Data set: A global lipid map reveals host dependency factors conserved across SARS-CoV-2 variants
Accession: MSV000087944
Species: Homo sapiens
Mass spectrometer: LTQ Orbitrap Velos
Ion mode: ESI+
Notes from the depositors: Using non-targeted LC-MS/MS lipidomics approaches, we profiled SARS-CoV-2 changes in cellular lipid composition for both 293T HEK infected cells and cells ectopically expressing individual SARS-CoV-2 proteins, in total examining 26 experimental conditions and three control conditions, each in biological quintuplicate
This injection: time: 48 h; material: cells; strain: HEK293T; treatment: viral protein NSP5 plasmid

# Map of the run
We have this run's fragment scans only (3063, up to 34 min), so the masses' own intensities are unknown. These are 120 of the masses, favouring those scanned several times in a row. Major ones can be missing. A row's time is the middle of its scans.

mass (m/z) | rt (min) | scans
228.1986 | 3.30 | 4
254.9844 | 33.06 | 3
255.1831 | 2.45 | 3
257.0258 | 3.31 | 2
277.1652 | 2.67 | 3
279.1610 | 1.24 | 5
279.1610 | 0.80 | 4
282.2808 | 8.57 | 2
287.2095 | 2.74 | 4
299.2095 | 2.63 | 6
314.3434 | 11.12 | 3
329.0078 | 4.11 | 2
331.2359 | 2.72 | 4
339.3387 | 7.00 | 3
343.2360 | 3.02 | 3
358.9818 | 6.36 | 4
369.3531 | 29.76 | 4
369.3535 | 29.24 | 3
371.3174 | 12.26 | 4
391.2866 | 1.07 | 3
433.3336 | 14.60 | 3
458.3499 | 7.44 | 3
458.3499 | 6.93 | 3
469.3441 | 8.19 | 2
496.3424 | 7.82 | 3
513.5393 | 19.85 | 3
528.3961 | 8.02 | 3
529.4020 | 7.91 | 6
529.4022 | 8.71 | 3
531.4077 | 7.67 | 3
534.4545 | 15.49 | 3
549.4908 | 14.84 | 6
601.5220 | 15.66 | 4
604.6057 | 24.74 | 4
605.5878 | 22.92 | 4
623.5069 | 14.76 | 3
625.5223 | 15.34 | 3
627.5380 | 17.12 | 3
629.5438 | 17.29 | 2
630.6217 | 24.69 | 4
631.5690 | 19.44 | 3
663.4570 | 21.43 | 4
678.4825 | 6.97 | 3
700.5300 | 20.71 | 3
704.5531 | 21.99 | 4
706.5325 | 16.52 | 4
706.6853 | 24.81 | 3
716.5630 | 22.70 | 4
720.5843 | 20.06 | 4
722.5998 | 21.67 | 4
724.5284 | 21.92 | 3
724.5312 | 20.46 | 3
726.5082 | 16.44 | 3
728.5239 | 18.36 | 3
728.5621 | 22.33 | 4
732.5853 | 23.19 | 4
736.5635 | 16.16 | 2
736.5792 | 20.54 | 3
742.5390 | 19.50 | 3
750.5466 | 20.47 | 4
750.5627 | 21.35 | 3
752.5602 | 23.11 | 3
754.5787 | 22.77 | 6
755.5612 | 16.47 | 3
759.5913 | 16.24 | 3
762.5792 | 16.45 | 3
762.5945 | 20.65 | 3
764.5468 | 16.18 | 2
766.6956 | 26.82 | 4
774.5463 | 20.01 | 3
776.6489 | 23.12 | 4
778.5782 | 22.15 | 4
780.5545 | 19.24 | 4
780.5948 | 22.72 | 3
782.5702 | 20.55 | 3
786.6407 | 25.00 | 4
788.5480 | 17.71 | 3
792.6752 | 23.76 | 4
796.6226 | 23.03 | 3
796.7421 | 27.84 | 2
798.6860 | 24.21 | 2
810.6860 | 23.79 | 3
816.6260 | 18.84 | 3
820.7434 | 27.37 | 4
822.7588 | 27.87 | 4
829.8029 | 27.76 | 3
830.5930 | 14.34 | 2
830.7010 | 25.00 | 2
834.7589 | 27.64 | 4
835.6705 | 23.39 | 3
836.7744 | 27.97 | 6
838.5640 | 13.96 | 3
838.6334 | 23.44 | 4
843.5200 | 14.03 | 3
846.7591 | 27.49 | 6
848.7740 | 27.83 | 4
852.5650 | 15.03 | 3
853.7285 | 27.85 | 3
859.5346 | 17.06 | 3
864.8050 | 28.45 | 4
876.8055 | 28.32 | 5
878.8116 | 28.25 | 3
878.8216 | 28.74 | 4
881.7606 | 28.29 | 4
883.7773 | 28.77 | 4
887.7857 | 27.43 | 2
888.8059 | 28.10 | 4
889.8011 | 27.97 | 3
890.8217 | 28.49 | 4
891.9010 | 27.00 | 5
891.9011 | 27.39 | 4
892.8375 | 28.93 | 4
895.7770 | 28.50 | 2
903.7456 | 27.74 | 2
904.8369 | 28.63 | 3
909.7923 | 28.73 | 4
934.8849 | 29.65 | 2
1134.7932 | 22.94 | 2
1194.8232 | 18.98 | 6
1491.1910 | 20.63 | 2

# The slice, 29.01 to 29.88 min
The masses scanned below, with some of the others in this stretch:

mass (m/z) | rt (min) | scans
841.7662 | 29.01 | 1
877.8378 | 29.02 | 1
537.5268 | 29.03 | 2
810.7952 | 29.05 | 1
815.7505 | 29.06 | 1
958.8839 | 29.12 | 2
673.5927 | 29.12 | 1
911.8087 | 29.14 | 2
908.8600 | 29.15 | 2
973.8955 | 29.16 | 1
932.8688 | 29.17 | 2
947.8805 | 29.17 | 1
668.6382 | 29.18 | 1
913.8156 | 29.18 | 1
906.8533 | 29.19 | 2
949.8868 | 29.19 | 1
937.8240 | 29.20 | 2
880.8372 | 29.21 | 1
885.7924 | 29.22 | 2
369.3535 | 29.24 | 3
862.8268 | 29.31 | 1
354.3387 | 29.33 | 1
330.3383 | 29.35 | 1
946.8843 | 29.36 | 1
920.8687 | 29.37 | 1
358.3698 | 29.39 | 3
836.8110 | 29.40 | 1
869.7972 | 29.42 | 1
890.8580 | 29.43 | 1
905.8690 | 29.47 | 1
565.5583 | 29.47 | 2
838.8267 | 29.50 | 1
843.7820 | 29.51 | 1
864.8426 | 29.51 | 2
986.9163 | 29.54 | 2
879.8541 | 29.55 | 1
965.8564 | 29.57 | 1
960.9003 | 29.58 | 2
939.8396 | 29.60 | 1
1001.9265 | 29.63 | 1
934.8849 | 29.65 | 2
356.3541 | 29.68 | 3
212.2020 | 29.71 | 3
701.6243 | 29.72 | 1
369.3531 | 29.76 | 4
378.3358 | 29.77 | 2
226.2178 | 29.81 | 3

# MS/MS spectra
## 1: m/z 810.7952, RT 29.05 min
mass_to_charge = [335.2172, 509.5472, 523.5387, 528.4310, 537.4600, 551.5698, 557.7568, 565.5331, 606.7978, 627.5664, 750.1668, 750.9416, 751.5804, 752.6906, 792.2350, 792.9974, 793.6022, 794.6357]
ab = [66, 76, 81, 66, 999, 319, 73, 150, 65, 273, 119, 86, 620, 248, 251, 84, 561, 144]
Best ion formula, uncertain: C51H104NO5+. A better scan would help confirm this. Some main peaks are unassigned, so the spectrum may be mixed.

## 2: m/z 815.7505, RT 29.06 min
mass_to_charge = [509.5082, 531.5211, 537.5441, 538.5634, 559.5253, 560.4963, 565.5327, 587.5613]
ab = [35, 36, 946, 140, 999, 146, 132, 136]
Best ion formula, uncertain: C51H100NaO5+. This ion alone may not settle the call.

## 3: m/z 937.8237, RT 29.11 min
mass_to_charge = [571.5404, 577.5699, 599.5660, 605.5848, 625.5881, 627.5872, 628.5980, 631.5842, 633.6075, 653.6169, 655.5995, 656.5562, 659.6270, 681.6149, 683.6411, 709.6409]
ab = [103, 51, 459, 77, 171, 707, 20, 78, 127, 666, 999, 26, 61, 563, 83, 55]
The ion is C59H110NaO6+. A better scan would help confirm this.

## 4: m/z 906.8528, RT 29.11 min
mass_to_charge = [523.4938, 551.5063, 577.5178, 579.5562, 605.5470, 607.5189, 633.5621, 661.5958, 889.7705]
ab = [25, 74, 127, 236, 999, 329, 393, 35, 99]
Best ion formula, uncertain: C57H112NO6+. A better scan would help confirm this.

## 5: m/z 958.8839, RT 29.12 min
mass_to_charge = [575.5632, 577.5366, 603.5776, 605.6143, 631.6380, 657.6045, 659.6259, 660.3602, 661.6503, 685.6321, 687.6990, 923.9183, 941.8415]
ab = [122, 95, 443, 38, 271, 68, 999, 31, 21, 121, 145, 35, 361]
Best ion formula, uncertain: C61H116NO6+.

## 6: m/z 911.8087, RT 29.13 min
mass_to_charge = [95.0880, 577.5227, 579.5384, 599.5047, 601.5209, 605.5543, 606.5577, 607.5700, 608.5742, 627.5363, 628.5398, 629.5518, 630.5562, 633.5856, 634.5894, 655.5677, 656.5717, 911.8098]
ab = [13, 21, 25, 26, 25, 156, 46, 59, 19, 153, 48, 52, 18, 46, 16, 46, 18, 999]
C57H108NaO6+; most likely C57H108O6 as [M+Na]+. No structure assigned.

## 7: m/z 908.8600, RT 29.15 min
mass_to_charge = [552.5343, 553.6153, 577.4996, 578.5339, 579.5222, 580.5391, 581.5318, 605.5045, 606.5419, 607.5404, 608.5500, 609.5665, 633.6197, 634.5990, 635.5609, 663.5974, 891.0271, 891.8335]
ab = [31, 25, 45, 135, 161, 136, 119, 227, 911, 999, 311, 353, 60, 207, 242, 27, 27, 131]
Neutral losses: NH3 to 891.8335. Best ion formula, uncertain: C57H112NO6+. The selected precursor is its M+2 isotope peak.

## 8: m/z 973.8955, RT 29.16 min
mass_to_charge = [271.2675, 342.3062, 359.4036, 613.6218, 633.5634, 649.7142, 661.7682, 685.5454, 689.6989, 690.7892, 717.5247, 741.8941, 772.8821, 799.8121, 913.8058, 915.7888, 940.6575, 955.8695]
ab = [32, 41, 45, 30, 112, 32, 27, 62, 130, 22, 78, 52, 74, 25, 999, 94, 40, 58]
Best ion formula, uncertain: C61H117N2O6+. This ion alone may not settle the call.

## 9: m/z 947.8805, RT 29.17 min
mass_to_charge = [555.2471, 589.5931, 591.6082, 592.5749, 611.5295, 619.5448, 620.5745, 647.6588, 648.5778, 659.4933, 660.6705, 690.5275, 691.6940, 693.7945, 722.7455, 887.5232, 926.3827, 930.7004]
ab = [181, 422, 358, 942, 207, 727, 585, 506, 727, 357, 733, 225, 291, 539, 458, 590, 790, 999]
Best ion formula, uncertain: C59H115N2O6+. This ion alone may not settle the call.

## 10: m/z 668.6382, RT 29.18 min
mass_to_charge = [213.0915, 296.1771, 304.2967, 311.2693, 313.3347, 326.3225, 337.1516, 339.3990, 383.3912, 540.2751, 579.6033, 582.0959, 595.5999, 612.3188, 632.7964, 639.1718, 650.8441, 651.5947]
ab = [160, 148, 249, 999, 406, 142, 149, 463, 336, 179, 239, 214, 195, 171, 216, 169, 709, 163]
Best ion formula, uncertain: C45H82NO2+. A better scan would help confirm this.

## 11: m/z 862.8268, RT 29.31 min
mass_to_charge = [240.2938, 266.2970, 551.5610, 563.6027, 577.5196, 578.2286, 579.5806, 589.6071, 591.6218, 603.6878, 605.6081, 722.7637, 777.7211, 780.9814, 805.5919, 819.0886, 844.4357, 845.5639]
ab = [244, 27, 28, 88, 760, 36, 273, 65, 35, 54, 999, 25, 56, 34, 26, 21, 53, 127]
Best ion formula, uncertain: C55H108NO5+.

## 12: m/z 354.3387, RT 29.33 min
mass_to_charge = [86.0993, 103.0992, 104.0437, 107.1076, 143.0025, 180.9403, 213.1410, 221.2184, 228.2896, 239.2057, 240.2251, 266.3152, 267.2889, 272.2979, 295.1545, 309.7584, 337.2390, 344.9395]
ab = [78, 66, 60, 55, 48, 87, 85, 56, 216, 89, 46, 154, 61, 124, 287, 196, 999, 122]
Best ion formula, uncertain: C22H44NO2+. Some main peaks are unassigned, so the spectrum may be mixed.

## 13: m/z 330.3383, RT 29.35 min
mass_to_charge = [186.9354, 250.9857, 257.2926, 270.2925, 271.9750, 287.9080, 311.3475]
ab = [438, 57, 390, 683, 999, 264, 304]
The ion is C20H44NO2+. Some main peaks are unassigned, so the spectrum may be mixed.

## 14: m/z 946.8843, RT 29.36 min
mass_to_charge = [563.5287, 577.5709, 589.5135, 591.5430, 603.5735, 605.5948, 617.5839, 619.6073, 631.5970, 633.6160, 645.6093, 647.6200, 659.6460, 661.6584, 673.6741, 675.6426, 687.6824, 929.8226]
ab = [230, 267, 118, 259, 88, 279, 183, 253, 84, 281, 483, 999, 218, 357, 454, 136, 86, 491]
Peaks explained: 619.6073 C41H79O3+, 603.5735 C40H75O3+. Best ion formula, uncertain: C60H116NO6+.

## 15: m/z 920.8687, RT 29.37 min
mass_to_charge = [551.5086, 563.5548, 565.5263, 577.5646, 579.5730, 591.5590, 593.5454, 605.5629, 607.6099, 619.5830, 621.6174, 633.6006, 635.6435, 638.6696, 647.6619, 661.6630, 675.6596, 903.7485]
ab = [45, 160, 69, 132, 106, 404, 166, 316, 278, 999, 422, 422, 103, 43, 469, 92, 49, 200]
Best ion formula, uncertain: C58H114NO6+.

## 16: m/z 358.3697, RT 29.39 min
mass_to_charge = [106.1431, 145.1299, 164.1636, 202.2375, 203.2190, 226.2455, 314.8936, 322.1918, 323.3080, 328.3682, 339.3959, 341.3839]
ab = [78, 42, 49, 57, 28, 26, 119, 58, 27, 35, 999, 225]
Best ion formula, uncertain: C22H48NO2+.

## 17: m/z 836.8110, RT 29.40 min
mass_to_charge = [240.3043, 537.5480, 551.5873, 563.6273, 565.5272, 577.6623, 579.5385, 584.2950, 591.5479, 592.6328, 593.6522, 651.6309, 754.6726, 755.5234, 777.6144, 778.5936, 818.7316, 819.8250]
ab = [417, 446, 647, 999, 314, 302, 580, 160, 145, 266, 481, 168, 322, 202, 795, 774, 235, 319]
Assigned ions: 651.6309 C42H83O4+, 579.5385 C37H71O4+. Best ion formula, uncertain: C53H106NO5+.

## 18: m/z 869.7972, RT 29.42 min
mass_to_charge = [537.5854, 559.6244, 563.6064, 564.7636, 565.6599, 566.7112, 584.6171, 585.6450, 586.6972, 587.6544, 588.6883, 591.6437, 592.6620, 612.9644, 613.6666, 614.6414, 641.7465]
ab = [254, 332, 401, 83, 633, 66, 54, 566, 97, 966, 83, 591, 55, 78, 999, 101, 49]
Best ion formula, uncertain: C55H106NaO5+. This ion alone may not settle the call.

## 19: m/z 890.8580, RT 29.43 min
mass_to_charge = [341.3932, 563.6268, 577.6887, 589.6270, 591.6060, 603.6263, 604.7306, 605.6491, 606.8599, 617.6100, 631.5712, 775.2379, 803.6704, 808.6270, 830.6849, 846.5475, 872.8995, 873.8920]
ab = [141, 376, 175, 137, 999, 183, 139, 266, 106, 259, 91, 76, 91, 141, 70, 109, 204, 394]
Best ion formula, uncertain: C57H112NO5+. A better scan would help confirm this.

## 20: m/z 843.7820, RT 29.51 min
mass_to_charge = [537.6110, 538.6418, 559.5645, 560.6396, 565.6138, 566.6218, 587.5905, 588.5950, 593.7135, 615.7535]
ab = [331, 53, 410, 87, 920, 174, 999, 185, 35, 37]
Best ion formula, uncertain: C53H104NaO5+. This ion alone may not settle the call.

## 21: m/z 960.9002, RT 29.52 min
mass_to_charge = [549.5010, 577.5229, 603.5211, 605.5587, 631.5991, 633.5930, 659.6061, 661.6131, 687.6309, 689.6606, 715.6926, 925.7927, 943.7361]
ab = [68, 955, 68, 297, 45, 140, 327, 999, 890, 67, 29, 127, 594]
[M+NH4]+ of TG 58:2, C61H114O6 (rule-based lipid annotation). Only the total of carbons and double bonds is known.

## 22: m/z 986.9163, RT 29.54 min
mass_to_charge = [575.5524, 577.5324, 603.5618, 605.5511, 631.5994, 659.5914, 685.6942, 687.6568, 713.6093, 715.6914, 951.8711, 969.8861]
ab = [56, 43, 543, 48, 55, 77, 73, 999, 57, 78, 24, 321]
Best ion formula, uncertain: C63H120NO6+.

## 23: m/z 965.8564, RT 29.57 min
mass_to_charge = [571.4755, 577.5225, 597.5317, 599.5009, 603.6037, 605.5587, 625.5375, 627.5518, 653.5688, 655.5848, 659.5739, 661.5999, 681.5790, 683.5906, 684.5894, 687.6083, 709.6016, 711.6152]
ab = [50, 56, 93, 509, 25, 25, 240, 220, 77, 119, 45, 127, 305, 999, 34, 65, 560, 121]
Appears at about the same time as scan 21, and the two masses fit one molecule, C61H114O6, as [M+NH4]+ there and [M+Na]+ here. That would make the ion C61H114NaO6+.

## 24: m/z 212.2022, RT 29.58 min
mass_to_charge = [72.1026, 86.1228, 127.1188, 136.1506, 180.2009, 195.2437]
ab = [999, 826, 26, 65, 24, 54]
Best ion formula, uncertain: C13H26NO+. A better scan would help confirm this. Some main peaks are unassigned, so the spectrum may be mixed.

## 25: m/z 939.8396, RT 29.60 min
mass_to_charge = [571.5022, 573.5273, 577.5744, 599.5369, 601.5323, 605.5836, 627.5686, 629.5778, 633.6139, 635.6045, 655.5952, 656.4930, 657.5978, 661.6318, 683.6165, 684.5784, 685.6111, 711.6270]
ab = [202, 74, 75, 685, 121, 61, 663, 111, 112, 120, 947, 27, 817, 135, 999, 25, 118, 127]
Best ion formula, uncertain: C59H112NaO6+. A better scan would help confirm this.

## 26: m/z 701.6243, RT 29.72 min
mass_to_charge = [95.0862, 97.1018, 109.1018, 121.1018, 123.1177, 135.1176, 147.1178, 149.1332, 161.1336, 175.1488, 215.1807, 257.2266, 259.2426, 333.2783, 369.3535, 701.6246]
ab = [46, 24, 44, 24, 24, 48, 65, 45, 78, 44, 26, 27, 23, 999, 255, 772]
Tentatively the lipid CE 20:1 (C47H82O2, [M+Na]+).

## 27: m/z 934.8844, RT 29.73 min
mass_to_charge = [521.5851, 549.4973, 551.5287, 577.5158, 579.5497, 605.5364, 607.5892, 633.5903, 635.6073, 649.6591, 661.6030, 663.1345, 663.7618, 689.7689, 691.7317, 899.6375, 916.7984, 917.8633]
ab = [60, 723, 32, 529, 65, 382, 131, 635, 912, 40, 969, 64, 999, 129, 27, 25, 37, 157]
The ion is C59H116NO6+.

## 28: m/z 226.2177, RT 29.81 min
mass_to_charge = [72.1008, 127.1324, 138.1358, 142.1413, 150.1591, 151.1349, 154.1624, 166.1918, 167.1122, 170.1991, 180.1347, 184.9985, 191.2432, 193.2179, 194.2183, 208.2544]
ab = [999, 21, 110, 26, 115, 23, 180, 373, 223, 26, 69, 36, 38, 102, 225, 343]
Best ion formula, uncertain: C14H28NO+. A better scan would help confirm this. Some main peaks are unassigned, so the spectrum may be mixed.

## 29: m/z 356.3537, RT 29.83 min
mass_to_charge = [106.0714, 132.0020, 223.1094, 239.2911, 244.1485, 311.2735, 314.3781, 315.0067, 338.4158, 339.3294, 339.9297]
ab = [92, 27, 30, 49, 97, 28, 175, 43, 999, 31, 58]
Best ion formula, uncertain: C22H46NO2+. A better scan would help confirm this. Some main peaks are unassigned, so the spectrum may be mixed.

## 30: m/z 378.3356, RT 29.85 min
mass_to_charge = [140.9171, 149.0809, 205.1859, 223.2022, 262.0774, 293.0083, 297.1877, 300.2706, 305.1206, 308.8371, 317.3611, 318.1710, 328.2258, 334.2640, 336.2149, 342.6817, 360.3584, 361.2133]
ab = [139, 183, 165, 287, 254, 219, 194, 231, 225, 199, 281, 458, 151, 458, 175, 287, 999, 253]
The ion is C22H45NNaO2+. This ion alone may not settle the call. Some main peaks are unassigned, so the spectrum may be mixed.

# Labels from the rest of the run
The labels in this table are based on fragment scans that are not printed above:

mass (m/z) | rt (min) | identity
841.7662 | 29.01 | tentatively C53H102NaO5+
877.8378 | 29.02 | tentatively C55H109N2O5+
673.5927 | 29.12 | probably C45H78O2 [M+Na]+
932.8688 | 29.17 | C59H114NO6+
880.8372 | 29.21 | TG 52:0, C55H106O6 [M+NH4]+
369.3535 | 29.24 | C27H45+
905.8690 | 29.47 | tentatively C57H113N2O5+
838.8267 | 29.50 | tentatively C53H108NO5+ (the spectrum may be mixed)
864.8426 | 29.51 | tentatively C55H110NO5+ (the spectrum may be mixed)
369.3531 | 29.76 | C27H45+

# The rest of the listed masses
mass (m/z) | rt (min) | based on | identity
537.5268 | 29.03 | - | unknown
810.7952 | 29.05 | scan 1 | tentatively C51H104NO5+ (the spectrum may be mixed)
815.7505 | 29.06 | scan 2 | tentatively C51H100NaO5+
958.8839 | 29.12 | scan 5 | tentatively C61H116NO6+
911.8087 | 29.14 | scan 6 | probably C57H108O6 [M+Na]+
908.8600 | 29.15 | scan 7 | perhaps an isotope peak of C57H112NO6+
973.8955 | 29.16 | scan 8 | tentatively C61H117N2O6+
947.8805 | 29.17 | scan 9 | tentatively C59H115N2O6+
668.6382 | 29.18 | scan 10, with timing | probably [M+NH4]+ of the molecule that gives 673.5927 (C45H78O2)
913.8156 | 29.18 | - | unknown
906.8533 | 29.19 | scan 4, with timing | probably [M+NH4]+ of the molecule that gives 911.8087 (C57H108O6)
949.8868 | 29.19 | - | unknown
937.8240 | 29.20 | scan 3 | probably C59H110NaO6+
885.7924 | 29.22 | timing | probably [M+Na]+ of the molecule that gives 880.8372 (TG 52:0)
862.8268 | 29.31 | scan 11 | tentatively C55H108NO5+
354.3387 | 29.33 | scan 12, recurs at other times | tentatively C22H44NO2+ (the spectrum may be mixed) (perhaps background, or a peak's tail)
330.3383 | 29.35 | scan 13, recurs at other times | probably C20H44NO2+ (the spectrum may be mixed) (perhaps background, or a peak's tail)
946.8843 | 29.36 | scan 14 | tentatively C60H116NO6+
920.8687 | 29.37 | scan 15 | tentatively C58H114NO6+
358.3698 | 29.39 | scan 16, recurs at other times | tentatively C22H48NO2+ (perhaps background, or a peak's tail)
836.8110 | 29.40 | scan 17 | tentatively C53H106NO5+
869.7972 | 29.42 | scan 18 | tentatively C55H106NaO5+
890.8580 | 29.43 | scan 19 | tentatively C57H112NO5+
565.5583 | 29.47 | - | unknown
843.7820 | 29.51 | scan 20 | tentatively C53H104NaO5+
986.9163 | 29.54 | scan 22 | tentatively C63H120NO6+
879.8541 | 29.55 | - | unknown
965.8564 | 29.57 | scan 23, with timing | probably [M+Na]+ of the molecule that gives 960.9003 (TG 58:2)
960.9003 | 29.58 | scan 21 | TG 58:2, C61H114O6 [M+NH4]+
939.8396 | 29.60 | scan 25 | tentatively C59H112NaO6+
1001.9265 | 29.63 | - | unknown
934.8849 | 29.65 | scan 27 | probably C59H116NO6+
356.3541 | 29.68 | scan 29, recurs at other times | tentatively C22H46NO2+ (the spectrum may be mixed) (perhaps background, or a peak's tail)
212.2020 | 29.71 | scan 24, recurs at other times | tentatively C13H26NO+ (the spectrum may be mixed) (perhaps background, or a peak's tail)
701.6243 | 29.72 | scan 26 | tentatively CE 20:1, C47H82O2 [M+Na]+
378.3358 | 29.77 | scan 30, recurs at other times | probably C22H45NNaO2+ (the spectrum may be mixed) (perhaps background, or a peak's tail)
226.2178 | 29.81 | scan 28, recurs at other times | tentatively C14H28NO+ (the spectrum may be mixed) (perhaps background, or a peak's tail)

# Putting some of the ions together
- At 29.12 min, 2 masses probably come from one molecule, C45H78O2: 673.5927 [M+Na]+ and 668.6382 [M+NH4]+.
- At 29.14 min, 2 masses probably come from one molecule, C57H108O6: 911.8087 [M+Na]+ and 906.8533 [M+NH4]+.
- At 29.21 min, 2 masses probably come from one molecule, TG 52:0 (C55H106O6): 880.8372 [M+NH4]+ and 885.7924 [M+Na]+.
- At 29.58 min, 2 masses probably come from one molecule, TG 58:2 (C61H114O6): 960.9003 [M+NH4]+ and 965.8564 [M+Na]+.